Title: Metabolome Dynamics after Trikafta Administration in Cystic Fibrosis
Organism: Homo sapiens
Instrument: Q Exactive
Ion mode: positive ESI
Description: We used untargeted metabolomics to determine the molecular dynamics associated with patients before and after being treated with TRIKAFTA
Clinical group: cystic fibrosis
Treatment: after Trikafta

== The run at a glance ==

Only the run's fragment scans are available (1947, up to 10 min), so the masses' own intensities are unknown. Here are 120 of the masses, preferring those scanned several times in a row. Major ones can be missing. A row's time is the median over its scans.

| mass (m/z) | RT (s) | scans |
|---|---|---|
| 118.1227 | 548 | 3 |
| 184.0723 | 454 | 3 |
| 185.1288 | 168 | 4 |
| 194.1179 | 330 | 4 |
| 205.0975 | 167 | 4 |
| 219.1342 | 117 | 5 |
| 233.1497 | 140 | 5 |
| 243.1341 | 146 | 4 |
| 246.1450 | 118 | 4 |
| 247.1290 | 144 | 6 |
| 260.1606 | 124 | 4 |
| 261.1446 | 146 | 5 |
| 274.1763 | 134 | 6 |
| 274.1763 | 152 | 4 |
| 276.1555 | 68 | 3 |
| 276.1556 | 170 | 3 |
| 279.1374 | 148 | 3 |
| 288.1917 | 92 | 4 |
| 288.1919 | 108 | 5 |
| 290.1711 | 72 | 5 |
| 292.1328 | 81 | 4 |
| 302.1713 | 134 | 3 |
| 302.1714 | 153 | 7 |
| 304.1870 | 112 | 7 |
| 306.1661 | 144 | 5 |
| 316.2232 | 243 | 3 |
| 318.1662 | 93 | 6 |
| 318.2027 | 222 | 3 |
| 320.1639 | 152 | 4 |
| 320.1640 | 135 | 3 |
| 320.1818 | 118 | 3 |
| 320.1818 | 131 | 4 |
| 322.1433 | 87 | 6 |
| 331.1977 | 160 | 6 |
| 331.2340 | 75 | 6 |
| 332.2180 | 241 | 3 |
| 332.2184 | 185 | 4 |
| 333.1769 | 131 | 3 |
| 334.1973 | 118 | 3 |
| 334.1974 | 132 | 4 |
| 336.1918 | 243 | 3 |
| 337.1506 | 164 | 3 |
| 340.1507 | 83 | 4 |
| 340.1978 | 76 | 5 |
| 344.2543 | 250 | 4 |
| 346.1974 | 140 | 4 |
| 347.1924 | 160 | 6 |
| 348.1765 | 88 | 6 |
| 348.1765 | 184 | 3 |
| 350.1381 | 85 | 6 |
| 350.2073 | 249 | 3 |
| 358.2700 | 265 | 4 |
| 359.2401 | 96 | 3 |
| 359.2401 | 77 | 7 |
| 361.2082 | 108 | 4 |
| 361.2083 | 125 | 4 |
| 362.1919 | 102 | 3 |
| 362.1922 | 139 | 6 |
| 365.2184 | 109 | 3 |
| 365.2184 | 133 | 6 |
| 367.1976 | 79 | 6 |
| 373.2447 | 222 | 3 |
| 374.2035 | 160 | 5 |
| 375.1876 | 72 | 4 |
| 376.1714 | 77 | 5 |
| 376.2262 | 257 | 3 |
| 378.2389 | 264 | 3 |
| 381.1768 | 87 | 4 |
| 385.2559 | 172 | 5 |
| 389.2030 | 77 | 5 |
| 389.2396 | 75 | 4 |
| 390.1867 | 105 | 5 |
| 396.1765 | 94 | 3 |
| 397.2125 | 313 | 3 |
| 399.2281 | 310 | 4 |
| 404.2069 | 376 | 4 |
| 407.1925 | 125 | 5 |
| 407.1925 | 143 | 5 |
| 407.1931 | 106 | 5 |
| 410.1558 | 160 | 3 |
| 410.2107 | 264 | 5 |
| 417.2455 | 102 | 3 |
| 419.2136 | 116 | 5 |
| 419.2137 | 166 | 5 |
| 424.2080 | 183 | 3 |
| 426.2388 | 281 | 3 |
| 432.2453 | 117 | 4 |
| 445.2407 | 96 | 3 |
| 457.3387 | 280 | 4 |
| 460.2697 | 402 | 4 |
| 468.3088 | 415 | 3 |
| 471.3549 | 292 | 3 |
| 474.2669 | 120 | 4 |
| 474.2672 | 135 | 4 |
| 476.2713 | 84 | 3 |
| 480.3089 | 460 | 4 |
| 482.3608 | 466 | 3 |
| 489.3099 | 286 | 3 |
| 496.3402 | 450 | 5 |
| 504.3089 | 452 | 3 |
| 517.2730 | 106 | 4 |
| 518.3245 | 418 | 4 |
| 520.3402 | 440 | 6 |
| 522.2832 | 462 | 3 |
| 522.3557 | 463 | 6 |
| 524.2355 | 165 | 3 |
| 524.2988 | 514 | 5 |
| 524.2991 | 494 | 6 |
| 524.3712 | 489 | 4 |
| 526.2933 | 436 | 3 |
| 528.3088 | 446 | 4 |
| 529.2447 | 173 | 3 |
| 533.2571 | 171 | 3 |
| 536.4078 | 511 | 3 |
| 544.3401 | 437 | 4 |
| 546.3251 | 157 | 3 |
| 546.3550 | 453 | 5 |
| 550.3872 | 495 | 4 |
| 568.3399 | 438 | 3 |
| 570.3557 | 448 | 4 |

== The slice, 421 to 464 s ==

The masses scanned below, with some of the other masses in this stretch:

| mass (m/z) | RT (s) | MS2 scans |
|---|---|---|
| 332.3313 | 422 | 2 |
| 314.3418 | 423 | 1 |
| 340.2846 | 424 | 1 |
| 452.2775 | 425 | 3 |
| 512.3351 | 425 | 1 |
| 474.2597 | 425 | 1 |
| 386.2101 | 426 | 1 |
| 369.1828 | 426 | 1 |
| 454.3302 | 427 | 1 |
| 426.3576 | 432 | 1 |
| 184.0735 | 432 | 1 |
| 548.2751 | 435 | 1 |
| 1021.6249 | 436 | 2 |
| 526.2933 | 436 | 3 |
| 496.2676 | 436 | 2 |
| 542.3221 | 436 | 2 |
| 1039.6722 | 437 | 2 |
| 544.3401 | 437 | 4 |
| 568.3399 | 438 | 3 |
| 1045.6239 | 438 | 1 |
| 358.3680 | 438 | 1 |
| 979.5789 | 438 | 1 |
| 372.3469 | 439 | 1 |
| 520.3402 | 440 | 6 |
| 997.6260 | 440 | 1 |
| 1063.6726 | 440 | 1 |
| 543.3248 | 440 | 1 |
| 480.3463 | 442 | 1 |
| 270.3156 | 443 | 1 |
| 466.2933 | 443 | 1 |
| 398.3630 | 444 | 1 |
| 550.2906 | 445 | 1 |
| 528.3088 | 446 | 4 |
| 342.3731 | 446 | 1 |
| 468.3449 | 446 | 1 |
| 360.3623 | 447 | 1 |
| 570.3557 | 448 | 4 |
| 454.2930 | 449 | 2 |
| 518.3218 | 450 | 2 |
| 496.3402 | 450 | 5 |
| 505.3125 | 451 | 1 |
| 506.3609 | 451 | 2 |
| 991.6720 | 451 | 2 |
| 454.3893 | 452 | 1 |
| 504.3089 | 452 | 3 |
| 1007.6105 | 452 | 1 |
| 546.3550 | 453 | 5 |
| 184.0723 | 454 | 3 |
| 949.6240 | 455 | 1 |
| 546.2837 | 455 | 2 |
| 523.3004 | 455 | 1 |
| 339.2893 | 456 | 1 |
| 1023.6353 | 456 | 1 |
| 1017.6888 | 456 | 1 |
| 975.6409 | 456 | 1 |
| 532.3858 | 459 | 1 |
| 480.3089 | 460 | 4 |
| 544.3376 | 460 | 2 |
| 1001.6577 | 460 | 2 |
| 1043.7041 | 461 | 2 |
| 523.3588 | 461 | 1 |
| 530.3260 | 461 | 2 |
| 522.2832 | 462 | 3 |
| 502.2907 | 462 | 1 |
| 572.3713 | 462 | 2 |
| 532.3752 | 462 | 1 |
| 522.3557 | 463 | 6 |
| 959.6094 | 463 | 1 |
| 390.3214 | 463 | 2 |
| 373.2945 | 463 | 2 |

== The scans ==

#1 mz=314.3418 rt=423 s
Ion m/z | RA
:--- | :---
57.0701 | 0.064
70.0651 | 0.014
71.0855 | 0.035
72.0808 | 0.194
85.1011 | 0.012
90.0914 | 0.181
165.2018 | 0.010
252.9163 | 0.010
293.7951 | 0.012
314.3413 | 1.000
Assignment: [M]+ of C20H44NO; probably hexadecyl-(2-hydroxyethyl)-dimethylazanium, CCCCCCCCCCCCCCCC[N+](C)(C)CCO or a near isomer. Confidence 0.73. Likely class: Organonitrogen compounds.
Peak assignments:
- 314.3413 C20H44NO+ precursor
- 90.0914 C4H12NO+
- 85.1011 C6H13+
- 72.0808 C4H10N+
- 71.0855 C5H11+
- 70.0651 C4H8N+
- 57.0701 C4H9+

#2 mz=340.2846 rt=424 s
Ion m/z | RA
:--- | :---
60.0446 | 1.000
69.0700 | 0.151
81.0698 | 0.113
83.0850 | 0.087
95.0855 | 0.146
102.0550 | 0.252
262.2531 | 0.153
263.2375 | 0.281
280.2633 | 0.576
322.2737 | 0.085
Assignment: A weak lead: Cer 20:2;O2, C20H37NO3, [M+H]+. Confidence 0.61.
Peak assignments:
- 322.2737 C20H36NO2+ (H2O lost)
- 280.2633 C18H34NO+ (C2H4O2 lost)
- 263.2375 C18H31O+ (C2H7NO2 lost)
- 262.2531 C18H32N+ (C2H6O3 lost)
- 102.0550 C4H8NO2+
- 95.0855 C7H11+
- 83.0850 C6H11+
- 81.0698 C6H9+
- 69.0700 C5H9+
- 60.0446 C2H6NO+

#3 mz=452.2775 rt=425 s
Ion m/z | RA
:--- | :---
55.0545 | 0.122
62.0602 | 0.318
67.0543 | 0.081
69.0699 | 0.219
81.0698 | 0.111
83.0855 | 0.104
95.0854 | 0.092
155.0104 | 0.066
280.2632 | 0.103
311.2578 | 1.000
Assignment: Lipid: LPE 16:1 (C21H42NO7P, [M+H]+).
Peak assignments:
- 311.2578 C19H35O3+
- 280.2632 C18H34NO+
- 155.0104 C3H8O5P+
- 95.0854 C7H11+
- 83.0855 C6H11+
- 81.0698 C6H9+
- 69.0699 C5H9+
- 67.0543 C5H7+
- 62.0602 C2H8NO+
- 55.0545 C4H7+

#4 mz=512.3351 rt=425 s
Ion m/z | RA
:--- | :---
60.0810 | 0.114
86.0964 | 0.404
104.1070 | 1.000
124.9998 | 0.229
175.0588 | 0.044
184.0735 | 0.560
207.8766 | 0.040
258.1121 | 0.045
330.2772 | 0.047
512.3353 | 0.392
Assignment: A weak lead: LPC 16:0;O, C24H50NO8P, [M+H]+. Confidence 0.97.
Peak assignments:
- 512.3353 C24H51NO8P+ precursor
- 184.0735 C5H15NO4P+
- 124.9998 C2H6O4P+
- 104.1070 C5H14NO+
- 86.0964 C5H12N+
- 60.0810 C3H10N+

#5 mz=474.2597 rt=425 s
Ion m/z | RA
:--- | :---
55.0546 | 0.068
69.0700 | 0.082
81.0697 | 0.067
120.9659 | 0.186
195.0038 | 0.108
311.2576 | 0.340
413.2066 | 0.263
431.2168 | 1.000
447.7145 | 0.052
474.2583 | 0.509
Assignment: Comes out with scan 3, and the two masses fit one molecule, C21H42NO7P, as [M+H]+ there and [M+Na]+ here. A weak lead: LPE 16:1, C21H42NO7P, [M+Na]+. Confidence 0.51.
Peak assignments:
- 474.2583 C21H42NNaO7P+ precursor
- 431.2168 C19H37NaO7P+ (C2H5N lost)
- 413.2066 C19H35NaO6P+ (C2H7NO lost)
- 311.2576 C19H35O3+
- 195.0038 C3H9NaO6P+
- 81.0697 C6H9+
- 69.0700 C5H9+
- 55.0546 C4H7+

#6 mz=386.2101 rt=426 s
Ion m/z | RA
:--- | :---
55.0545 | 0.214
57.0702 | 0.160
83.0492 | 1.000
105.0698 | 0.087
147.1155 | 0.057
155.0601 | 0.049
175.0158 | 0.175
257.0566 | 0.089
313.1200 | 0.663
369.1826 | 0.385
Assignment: Ion formula probably C19H33NO5P+. Confidence 0.64.
Peak assignments:
- 369.1826 C19H30O5P+ (NH3 lost)
- 313.1200 C15H22O5P+ (C4H11N lost)
- 257.0566 C11H14O5P+
- 175.0158 C6H8O4P+
- 105.0698 C8H9+
- 83.0492 C5H7O+
- 57.0702 C4H9+
- 55.0545 C4H7+

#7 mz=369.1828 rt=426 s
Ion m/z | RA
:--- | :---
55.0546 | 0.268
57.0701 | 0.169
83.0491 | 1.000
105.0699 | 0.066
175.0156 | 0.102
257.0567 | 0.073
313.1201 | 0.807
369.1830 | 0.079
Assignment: Losses from the precursor: C4H8 to 313.1201. Candidate ion formulas, none certain: C19H30O5P+, score 0.76; C24H26NaO2+, score 0.16. If right, neutral C19H29O5P, [M+H]+. Assuming C19H30O5P+: assigned product ions: 313.1201 C15H22O5P+, 257.0567 C11H14O5P+, 175.0156 C6H8O4P+, 105.0699 C8H9+, 83.0491 C5H7O+, 57.0701 C4H9+, 55.0546 C4H7+. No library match.

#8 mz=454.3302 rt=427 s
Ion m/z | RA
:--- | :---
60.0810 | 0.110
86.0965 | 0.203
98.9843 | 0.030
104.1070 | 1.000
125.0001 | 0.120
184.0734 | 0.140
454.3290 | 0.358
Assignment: Likely the lipid LPC O-14:0 (C22H48NO6P, [M+H]+). Confidence 0.81.
Peak assignments:
- 454.3290 C22H49NO6P+ precursor
- 184.0734 C5H15NO4P+
- 125.0001 C2H6O4P+
- 104.1070 C5H14NO+
- 86.0965 C5H12N+
- 60.0810 C3H10N+

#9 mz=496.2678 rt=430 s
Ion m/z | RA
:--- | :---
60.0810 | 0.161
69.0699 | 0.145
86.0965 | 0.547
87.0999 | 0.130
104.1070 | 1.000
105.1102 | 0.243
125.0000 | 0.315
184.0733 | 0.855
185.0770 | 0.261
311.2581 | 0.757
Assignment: A weak lead: LPS 16:1, C22H42NO9P, [M+H]+. Confidence 0.52.
Peak assignments:
- 311.2581 C19H35O3+
- 184.0733 C5H15NO4P+
- 125.0000 C2H6O4P+
- 104.1070 C5H14NO+
- 86.0965 C5H12N+
- 69.0699 C5H9+
- 60.0810 C3H10N+

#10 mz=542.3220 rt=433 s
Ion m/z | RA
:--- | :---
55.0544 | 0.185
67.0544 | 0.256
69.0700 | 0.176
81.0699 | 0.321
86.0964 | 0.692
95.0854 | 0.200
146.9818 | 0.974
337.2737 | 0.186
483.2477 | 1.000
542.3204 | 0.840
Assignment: Likely the lipid LPC 18:2 (C26H50NO7P, [M+Na]+). Confidence 0.84.
Peak assignments:
- 542.3204 C26H50NNaO7P+ precursor
- 483.2477 C23H41NaO7P+ (C3H9N lost)
- 337.2737 C21H37O3+
- 146.9818 C2H5NaO4P+
- 95.0854 C7H11+
- 86.0964 C5H12N+
- 81.0699 C6H9+
- 69.0700 C5H9+
- 67.0544 C5H7+
- 55.0544 C4H7+

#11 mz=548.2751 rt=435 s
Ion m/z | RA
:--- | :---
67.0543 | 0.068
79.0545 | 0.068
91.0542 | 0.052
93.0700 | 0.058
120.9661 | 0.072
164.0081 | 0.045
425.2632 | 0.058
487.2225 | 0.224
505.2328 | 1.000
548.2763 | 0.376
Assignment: Likely the lipid LPE 22:6 (C27H44NO7P, [M+Na]+). Confidence 0.76.
Peak assignments:
- 548.2763 C27H44NNaO7P+ precursor
- 505.2328 C25H39NaO7P+ (C2H5N lost)
- 487.2225 C25H37NaO6P+ (C2H7NO lost)
- 164.0081 C2H8NNaO4P+
- 93.0700 C7H9+
- 91.0542 C7H7+
- 79.0545 C6H7+
- 67.0543 C5H7+

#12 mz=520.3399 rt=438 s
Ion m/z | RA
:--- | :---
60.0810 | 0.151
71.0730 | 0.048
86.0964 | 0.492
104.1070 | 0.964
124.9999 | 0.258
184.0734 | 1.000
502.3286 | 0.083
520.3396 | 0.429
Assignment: Elutes with scan 10, and together they fit one molecule, C26H50NO7P, as [M+Na]+ there and [M+H]+ here. Lipid: LPC 18:2 (C26H50NO7P, [M+H]+).
Peak assignments:
- 520.3396 C26H51NO7P+ precursor
- 502.3286 C26H49NO6P+ (H2O lost)
- 184.0734 C5H15NO4P+
- 124.9999 C2H6O4P+
- 104.1070 C5H14NO+
- 86.0964 C5H12N+
- 60.0810 C3H10N+

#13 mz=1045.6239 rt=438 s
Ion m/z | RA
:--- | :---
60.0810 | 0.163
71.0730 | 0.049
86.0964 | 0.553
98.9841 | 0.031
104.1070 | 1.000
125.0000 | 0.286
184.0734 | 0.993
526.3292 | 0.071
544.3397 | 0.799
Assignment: Small ions: 104.1070 C5H14NO+, 86.0964 C5H12N+, 60.0810 C3H10N+. Often a marker: 104.1070 (choline); isomers are possible. No confident formula. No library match.

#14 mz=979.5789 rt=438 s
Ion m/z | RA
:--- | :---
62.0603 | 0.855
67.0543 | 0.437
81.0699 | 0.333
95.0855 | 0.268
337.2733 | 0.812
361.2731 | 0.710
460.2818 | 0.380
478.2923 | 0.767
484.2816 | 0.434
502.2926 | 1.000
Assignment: Small ions: 95.0855 C7H11+, 81.0699 C6H9+, 67.0543 C5H7+, 62.0603 C2H8NO+. No confident formula. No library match.

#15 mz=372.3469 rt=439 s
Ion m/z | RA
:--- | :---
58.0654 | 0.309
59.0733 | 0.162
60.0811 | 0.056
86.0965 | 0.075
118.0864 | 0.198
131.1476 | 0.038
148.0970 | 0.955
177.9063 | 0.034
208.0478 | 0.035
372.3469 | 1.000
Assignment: Ion formula probably C22H46NO3+. Confidence 0.86.
Structure candidates, most likely first:
- 3-(dimethylamino)propyl hexadecan-4-yl carbonate, CCCCCCCCCCCCC(CCC)OC(=O)OCCCN(C)C as [M+H]+ 0.09
- CCCCCCCCCCCCCCCC[N+](C)(C)C(CO)C(=O)OC as [M]+ 0.04
- something else 0.87
Peak assignments:
- 372.3469 C22H46NO3+ precursor
- 148.0970 C6H14NO3+
- 118.0864 C5H12NO2+
- 86.0965 C5H12N+
- 60.0811 C3H10N+
- 58.0654 C3H8N+

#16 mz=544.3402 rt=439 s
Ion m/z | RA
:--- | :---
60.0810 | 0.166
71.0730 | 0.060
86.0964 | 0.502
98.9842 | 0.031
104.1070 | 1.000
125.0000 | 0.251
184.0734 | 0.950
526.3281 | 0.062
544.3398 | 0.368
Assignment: lysophosphatidylcholine; LPC 20:4; C28H50NO7P; [M+H]+.
Peak assignments:
- 544.3398 C28H51NO7P+ precursor
- 526.3281 C28H49NO6P+ (H2O lost)
- 184.0734 C5H15NO4P+
- 125.0000 C2H6O4P+
- 104.1070 C5H14NO+
- 86.0964 C5H12N+
- 60.0810 C3H10N+

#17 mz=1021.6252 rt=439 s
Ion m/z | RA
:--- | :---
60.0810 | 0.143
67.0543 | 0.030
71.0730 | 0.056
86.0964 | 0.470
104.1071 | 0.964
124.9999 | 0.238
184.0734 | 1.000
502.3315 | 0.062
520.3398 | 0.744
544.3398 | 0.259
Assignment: Small ions: 104.1071 C5H14NO+, 86.0964 C5H12N+, 60.0810 C3H10N+. Often a marker: 104.1071 (choline); isomers are possible. No confident formula. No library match.

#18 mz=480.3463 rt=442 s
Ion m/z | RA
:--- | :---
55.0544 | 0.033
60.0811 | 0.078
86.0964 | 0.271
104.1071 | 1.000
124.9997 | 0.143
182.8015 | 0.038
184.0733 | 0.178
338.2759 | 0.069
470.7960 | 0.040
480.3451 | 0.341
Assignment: Ion formula C24H51NO6P+; adduct and structure open. Confidence 1.00. Likely class: Glycerophospholipids.
Peak assignments:
- 480.3451 C24H51NO6P+ precursor
- 184.0733 C5H15NO4P+
- 124.9997 C2H6O4P+
- 104.1071 C5H14NO+
- 86.0964 C5H12N+
- 60.0811 C3H10N+

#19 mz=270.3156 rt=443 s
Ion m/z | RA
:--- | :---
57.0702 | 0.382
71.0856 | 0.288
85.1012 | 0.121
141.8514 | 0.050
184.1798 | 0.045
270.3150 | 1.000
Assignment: Ion formula C18H40N+; adduct and structure open. Confidence 1.00. Likely class: Organonitrogen compounds.
Peak assignments:
- 270.3150 C18H40N+ precursor
- 85.1012 C6H13+
- 71.0856 C5H11+
- 57.0702 C4H9+

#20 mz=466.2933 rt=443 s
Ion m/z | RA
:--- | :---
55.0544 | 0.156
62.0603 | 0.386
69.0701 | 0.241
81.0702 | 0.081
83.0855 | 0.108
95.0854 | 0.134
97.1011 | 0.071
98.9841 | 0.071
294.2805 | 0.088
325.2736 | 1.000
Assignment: Level 3: LPE 17:1 | C22H44NO7P | [M+H]+. The chain is known only by its carbons and double bonds.
Peak assignments:
- 325.2736 C20H37O3+
- 98.9841 H4O4P+
- 97.1011 C7H13+
- 95.0854 C7H11+
- 83.0855 C6H11+
- 81.0702 C6H9+
- 69.0701 C5H9+
- 62.0603 C2H8NO+
- 55.0544 C4H7+

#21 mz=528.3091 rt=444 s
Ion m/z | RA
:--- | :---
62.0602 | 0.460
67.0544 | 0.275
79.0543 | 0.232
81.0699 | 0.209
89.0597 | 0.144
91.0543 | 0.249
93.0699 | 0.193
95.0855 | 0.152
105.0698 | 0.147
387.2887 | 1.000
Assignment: Lipid: LPE 22:5 (C27H46NO7P, [M+H]+).
Peak assignments:
- 387.2887 C25H39O3+
- 105.0698 C8H9+
- 95.0855 C7H11+
- 93.0699 C7H9+
- 91.0543 C7H7+
- 81.0699 C6H9+
- 79.0543 C6H7+
- 67.0544 C5H7+
- 62.0602 C2H8NO+

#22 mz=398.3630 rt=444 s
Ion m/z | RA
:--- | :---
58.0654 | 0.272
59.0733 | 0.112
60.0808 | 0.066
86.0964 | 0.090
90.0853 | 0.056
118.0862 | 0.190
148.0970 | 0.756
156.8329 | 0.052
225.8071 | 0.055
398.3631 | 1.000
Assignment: Ion formula probably C24H48NO3+. Confidence 0.86.
Structure candidates, most likely first:
- CCCCCCCCC=CCCCCCCCC[N+](C)(C)CCOCC(=O)O as [M]+ 0.07
- 3-[3-[(Z)-octadec-8-en-9-yl]oxypropylamino]propanoic acid, CCCCCCCC=C(CCCCCCCCC)OCCCNCCC(=O)O as [M+H]+ 0.04
- something else 0.89
Peak assignments:
- 398.3631 C24H48NO3+ precursor
- 148.0970 C6H14NO3+
- 118.0862 C5H12NO2+
- 86.0964 C5H12N+
- 60.0808 C3H10N+
- 58.0654 C3H8N+

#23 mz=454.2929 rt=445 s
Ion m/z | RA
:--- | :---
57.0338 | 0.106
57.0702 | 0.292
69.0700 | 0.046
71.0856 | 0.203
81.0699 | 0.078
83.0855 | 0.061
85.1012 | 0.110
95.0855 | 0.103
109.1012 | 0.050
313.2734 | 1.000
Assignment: lysophosphatidylethanolamine; LPE 16:0; C21H44NO7P; [M+H]+.
Peak assignments:
- 313.2734 C19H37O3+
- 109.1012 C8H13+
- 95.0855 C7H11+
- 85.1012 C6H13+
- 83.0855 C6H11+
- 81.0699 C6H9+
- 71.0856 C5H11+
- 69.0700 C5H9+
- 57.0702 C4H9+
- 57.0338 C3H5O+

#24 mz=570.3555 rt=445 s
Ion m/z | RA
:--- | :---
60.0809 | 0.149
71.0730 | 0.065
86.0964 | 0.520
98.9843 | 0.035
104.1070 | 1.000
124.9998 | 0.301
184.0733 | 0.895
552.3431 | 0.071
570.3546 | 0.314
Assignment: Level 3: LPC 22:5 | C30H52NO7P | [M+H]+. The chain is known only by its carbons and double bonds.
Peak assignments:
- 570.3546 C30H53NO7P+ precursor
- 552.3431 C30H51NO6P+ (H2O lost)
- 184.0733 C5H15NO4P+
- 124.9998 C2H6O4P+
- 104.1070 C5H14NO+
- 86.0964 C5H12N+
- 60.0809 C3H10N+

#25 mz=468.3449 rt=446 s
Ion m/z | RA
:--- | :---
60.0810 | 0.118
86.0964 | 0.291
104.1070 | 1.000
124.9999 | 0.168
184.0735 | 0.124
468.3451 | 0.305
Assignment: Ion formula C23H51NO6P+; adduct and structure open. May be an in-source fragment. Confidence 1.00.
Peak assignments:
- 468.3451 C23H51NO6P+ precursor
- 184.0735 C5H15NO4P+
- 124.9999 C2H6O4P+
- 104.1070 C5H14NO+
- 86.0964 C5H12N+
- 60.0810 C3H10N+

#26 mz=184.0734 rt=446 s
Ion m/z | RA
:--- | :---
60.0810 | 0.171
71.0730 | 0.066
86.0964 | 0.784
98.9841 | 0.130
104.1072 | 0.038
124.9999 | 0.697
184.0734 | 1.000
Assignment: Ion formula C5H15NO4P+; adduct and structure open. May be an in-source fragment. Confidence 1.00.
Peak assignments:
- 184.0734 C5H15NO4P+ precursor
- 124.9999 C2H6O4P+ (C3H9N lost)
- 104.1072 C5H14NO+ (HPO3 lost)
- 98.9841 H4O4P+ (C5H11N lost)
- 86.0964 C5H12N+ (H3PO4 lost)
- 60.0810 C3H10N+

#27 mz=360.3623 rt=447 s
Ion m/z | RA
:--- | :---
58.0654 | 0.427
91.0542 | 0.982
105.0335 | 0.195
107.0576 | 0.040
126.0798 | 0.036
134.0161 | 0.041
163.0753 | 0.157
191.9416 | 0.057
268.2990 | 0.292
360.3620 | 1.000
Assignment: Cetalkonium, CCCCCCCCCCCCCCCC[N+](C)(C)Cc1ccccc1 or a close isomer (C25H46N, [M]+). Confidence 0.98. Likely class: Benzene and substituted derivatives.
Peak assignments:
- 360.3620 C25H46N+ precursor
- 268.2990 C18H38N+ (C7H8 lost)
- 91.0542 C7H7+
- 58.0654 C3H8N+

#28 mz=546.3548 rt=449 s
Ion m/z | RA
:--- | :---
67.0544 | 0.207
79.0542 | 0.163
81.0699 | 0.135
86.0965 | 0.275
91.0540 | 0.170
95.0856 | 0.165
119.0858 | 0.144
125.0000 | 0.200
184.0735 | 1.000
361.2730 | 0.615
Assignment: lysophosphatidylcholine; LPC 20:3; C28H52NO7P; [M+H]+. The chain is known only by its carbons and double bonds.
Peak assignments:
- 361.2730 C23H37O3+
- 184.0735 C5H15NO4P+
- 125.0000 C2H6O4P+
- 119.0858 C9H11+
- 95.0856 C7H11+
- 91.0540 C7H7+
- 86.0965 C5H12N+
- 81.0699 C6H9+
- 79.0542 C6H7+
- 67.0544 C5H7+

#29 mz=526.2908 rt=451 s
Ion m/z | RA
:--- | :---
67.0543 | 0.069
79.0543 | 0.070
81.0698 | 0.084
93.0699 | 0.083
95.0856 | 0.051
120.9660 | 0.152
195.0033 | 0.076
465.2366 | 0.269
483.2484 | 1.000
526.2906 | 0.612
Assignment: This mass peaks at the same time as that of scan 11, and the two masses fit one molecule, C27H44NO7P, as [M+Na]+ there and [M+H]+ here. Going by this scan only: [M+Na]+ of LPE 20:3, C25H46NO7P. Confidence 0.95.
Peak assignments:
- 526.2906 C25H46NNaO7P+ precursor
- 483.2484 C23H41NaO7P+ (C2H5N lost)
- 465.2366 C23H39NaO6P+ (C2H7NO lost)
- 195.0033 C3H9NaO6P+
- 95.0856 C7H11+
- 93.0699 C7H9+
- 81.0698 C6H9+
- 79.0543 C6H7+
- 67.0543 C5H7+

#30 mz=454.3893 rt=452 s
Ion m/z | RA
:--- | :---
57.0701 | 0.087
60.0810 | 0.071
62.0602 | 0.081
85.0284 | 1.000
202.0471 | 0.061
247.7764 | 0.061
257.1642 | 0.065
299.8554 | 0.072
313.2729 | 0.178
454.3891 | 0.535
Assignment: Ion formula C27H52NO4+; adduct and structure open. Confidence 0.96.
Peak assignments:
- 454.3891 C27H52NO4+ precursor
- 313.2729 C19H37O3+
- 85.0284 C4H5O2+
- 62.0602 C2H8NO+
- 60.0810 C3H10N+
- 57.0701 C4H9+

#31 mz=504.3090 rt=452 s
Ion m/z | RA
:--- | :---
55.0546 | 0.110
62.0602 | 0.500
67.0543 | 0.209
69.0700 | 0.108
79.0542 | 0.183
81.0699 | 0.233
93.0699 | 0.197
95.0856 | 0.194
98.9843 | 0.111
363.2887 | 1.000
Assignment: LPE 20:3, C25H46NO7P, [M+H]+; lysophosphatidylethanolamine by its class-specific fragments. The chain is known only by its carbons and double bonds.
Peak assignments:
- 363.2887 C23H39O3+
- 98.9843 H4O4P+
- 95.0856 C7H11+
- 93.0699 C7H9+
- 81.0699 C6H9+
- 79.0542 C6H7+
- 69.0700 C5H9+
- 67.0543 C5H7+
- 62.0602 C2H8NO+
- 55.0546 C4H7+

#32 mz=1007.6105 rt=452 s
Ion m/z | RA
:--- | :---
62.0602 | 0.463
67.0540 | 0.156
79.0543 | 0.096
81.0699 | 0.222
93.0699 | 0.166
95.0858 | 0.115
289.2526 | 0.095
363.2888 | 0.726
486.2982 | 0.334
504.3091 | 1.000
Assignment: Appears at about the same time as scan 31, and together they fit one molecule, C25H46NO7P, as [M+H]+ there and [2M+H]+ here. So this ion is probably C50H93N2O14P2+.
Peak assignments:
- 504.3091 C25H47NO7P+
- 486.2982 C25H45NO6P+
- 363.2888 C23H39O3+
- 289.2526 C20H33O+
- 95.0858 C7H11+
- 93.0699 C7H9+
- 81.0699 C6H9+
- 79.0543 C6H7+
- 67.0540 C5H7+
- 62.0602 C2H8NO+

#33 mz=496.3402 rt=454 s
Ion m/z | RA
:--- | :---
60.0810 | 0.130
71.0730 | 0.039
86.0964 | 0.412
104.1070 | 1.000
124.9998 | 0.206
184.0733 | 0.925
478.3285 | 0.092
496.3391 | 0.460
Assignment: [M+H]+ of LPC 16:0, C24H50NO7P (rule-based lipid annotation).
Peak assignments:
- 496.3391 C24H51NO7P+ precursor
- 478.3285 C24H49NO6P+ (H2O lost)
- 184.0733 C5H15NO4P+
- 124.9998 C2H6O4P+
- 104.1070 C5H14NO+
- 86.0964 C5H12N+
- 60.0810 C3H10N+

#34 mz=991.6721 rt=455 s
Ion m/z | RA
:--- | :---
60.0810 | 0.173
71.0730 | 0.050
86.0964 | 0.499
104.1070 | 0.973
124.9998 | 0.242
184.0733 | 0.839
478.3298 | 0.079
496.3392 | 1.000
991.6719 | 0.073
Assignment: Appears at about the same time as scan 33, and the two masses fit one molecule, C24H50NO7P, as [M+H]+ there and [2M+H]+ here. That would make the ion C48H101N2O14P2+.
Peak assignments:
- 991.6719 C48H101N2O14P2+ precursor
- 496.3392 C24H51NO7P+
- 478.3298 C24H49NO6P+
- 184.0733 C5H15NO4P+
- 124.9998 C2H6O4P+
- 104.1070 C5H14NO+
- 86.0964 C5H12N+
- 60.0810 C3H10N+

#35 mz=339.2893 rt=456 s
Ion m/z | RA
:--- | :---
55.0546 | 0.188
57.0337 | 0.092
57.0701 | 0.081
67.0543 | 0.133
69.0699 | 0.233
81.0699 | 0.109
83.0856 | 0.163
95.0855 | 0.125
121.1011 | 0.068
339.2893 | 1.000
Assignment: Ion formula C21H39O3+; adduct and structure open. Confidence 1.00. Likely class: Glycerolipids.
Peak assignments:
- 339.2893 C21H39O3+ precursor
- 121.1011 C9H13+
- 95.0855 C7H11+
- 83.0856 C6H11+
- 81.0699 C6H9+
- 69.0699 C5H9+
- 67.0543 C5H7+
- 57.0701 C4H9+
- 57.0337 C3H5O+
- 55.0546 C4H7+

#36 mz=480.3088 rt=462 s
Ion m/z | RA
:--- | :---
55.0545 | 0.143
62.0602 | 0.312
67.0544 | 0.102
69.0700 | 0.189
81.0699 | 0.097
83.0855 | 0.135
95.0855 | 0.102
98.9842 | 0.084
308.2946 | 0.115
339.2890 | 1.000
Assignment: Level 3: LPE 18:1 | C23H46NO7P | [M+H]+.
Peak assignments:
- 339.2890 C21H39O3+
- 308.2946 C20H38NO+
- 98.9842 H4O4P+
- 95.0855 C7H11+
- 83.0855 C6H11+
- 81.0699 C6H9+
- 69.0700 C5H9+
- 67.0544 C5H7+
- 62.0602 C2H8NO+
- 55.0545 C4H7+

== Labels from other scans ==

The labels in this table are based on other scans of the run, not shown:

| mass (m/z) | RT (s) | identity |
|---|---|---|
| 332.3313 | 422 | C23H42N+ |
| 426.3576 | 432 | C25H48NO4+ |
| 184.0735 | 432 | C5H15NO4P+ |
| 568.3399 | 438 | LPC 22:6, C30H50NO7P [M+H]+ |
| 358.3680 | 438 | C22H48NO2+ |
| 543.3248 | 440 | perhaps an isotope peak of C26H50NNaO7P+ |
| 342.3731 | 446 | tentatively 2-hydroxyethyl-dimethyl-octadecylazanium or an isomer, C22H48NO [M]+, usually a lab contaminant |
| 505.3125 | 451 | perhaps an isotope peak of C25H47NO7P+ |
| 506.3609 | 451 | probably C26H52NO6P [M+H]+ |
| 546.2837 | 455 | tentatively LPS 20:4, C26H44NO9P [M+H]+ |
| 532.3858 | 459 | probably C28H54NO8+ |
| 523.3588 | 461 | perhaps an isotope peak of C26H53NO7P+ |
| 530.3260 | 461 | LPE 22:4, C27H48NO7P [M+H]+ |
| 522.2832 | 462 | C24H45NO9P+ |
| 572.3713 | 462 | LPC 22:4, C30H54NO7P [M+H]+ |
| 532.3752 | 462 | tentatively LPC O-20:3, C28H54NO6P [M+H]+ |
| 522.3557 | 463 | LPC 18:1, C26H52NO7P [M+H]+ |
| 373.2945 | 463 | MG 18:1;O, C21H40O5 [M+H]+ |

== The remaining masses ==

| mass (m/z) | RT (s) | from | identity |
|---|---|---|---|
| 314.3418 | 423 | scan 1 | likely hexadecyl-(2-hydroxyethyl)-dimethylazanium or an isomer, C20H44NO [M]+, usually a lab contaminant |
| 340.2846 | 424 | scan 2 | tentatively Cer 20:2;O2, C20H37NO3 [M+H]+ |
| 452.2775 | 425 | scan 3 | LPE 16:1, C21H42NO7P [M+H]+ |
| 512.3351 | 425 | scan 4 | tentatively LPC 16:0;O, C24H50NO8P [M+H]+ |
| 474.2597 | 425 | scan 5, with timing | probably [M+Na]+ of the molecule that gives 452.2775 (LPE 16:1) |
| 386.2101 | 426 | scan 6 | tentatively C19H33NO5P+ |
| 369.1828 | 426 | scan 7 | unknown |
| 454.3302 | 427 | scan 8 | likely LPC O-14:0, C22H48NO6P [M+H]+ |
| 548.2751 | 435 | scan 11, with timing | likely LPE 22:6, C27H44NO7P [M+Na]+, though it may just be [M+2Na-H]+ of the molecule that gives 526.2933 (LPE 20:3) |
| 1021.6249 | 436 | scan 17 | unknown |
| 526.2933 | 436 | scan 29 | LPE 20:3, C25H46NO7P [M+Na]+ |
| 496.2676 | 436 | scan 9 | tentatively LPS 16:1, C22H42NO9P [M+H]+ |
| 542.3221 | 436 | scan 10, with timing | probably [M+Na]+ of the molecule that gives 520.3402 (LPC 18:2) |
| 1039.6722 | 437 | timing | probably [2M+H]+ of the molecule that gives 520.3402 (LPC 18:2) |
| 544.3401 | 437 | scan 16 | LPC 20:4, C28H50NO7P [M+H]+ |
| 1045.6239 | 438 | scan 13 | unknown |
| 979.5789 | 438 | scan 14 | unknown |
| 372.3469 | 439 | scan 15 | tentatively C22H46NO3+ |
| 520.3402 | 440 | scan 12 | LPC 18:2, C26H50NO7P [M+H]+ |
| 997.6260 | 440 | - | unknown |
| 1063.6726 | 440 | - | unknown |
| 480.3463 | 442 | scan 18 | C24H51NO6P+ |
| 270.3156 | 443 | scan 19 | C18H40N+ |
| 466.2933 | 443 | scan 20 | LPE 17:1, C22H44NO7P [M+H]+ |
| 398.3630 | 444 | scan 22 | tentatively C24H48NO3+ |
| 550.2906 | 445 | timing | probably [M+Na]+ of the molecule that gives 528.3088 (LPE 22:5) |
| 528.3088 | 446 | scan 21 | LPE 22:5, C27H46NO7P [M+H]+ |
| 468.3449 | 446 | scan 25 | C23H51NO6P+ |
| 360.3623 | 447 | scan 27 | Cetalkonium or an isomer, C25H46N [M]+, usually a lab contaminant |
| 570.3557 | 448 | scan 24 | LPC 22:5, C30H52NO7P [M+H]+ |
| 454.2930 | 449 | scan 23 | LPE 16:0, C21H44NO7P [M+H]+ |
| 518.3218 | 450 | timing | probably [M+Na]+ of the molecule that gives 496.3402 (LPC 16:0) |
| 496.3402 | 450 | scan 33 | LPC 16:0, C24H50NO7P [M+H]+ |
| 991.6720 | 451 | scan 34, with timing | probably [2M+H]+ of the molecule that gives 496.3402 (LPC 16:0) |
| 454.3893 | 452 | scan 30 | C27H52NO4+ |
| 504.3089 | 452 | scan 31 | LPE 20:3, C25H46NO7P [M+H]+ |
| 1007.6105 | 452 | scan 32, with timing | probably [2M+H]+ of the molecule that gives 504.3089 (LPE 20:3) |
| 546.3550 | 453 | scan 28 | LPC 20:3, C28H52NO7P [M+H]+ |
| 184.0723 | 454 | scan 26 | C5H15NO4P+ |
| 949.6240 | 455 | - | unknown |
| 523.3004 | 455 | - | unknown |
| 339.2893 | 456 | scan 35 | C21H39O3+ |
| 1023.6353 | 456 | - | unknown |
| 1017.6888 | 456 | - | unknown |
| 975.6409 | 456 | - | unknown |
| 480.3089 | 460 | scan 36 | LPE 18:1, C23H46NO7P [M+H]+ |
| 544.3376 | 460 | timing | probably [M+Na]+ of the molecule that gives 522.3557 (LPC 18:1) |
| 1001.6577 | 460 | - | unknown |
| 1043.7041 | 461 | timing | probably [2M+H]+ of the molecule that gives 522.3557 (LPC 18:1) |
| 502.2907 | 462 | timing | probably [M+Na]+ of the molecule that gives 480.3089 (LPE 18:1) |
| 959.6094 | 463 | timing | probably [2M+H]+ of the molecule that gives 480.3089 (LPE 18:1) |
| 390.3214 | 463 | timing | probably [M+NH4]+ of the molecule that gives 373.2945 (MG 18:1;O) |

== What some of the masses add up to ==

- At 425 s, 2 masses probably come from one molecule, LPE 16:1 (C21H42NO7P): 452.2775 [M+H]+ and 474.2597 [M+Na]+.
- At 440 s, 3 masses probably come from one molecule, LPC 18:2 (C26H50NO7P): 520.3402 [M+H]+, 542.3221 [M+Na]+ and 1039.6722 [2M+H]+.
- At 446 s, 2 masses probably come from one molecule, LPE 22:5 (C27H46NO7P): 528.3088 [M+H]+ and 550.2906 [M+Na]+.
- At 450 s, 3 masses probably come from one molecule, LPC 16:0 (C24H50NO7P): 496.3402 [M+H]+, 518.3218 [M+Na]+ and 991.6720 [2M+H]+.
- At 452 s, 2 masses probably come from one molecule, LPE 20:3 (C25H46NO7P): 504.3089 [M+H]+ and 1007.6105 [2M+H]+.
- At 460 s, 3 masses probably come from one molecule, LPE 18:1 (C23H46NO7P): 480.3089 [M+H]+, 502.2907 [M+Na]+ and 959.6094 [2M+H]+.
- At 463 s, 3 masses probably come from one molecule, LPC 18:1 (C26H52NO7P): 522.3557 [M+H]+, 544.3376 [M+Na]+ and 1043.7041 [2M+H]+.
- At 463 s, 2 masses probably come from one molecule, MG 18:1;O (C21H40O5): 373.2945 [M+H]+ and 390.3214 [M+NH4]+.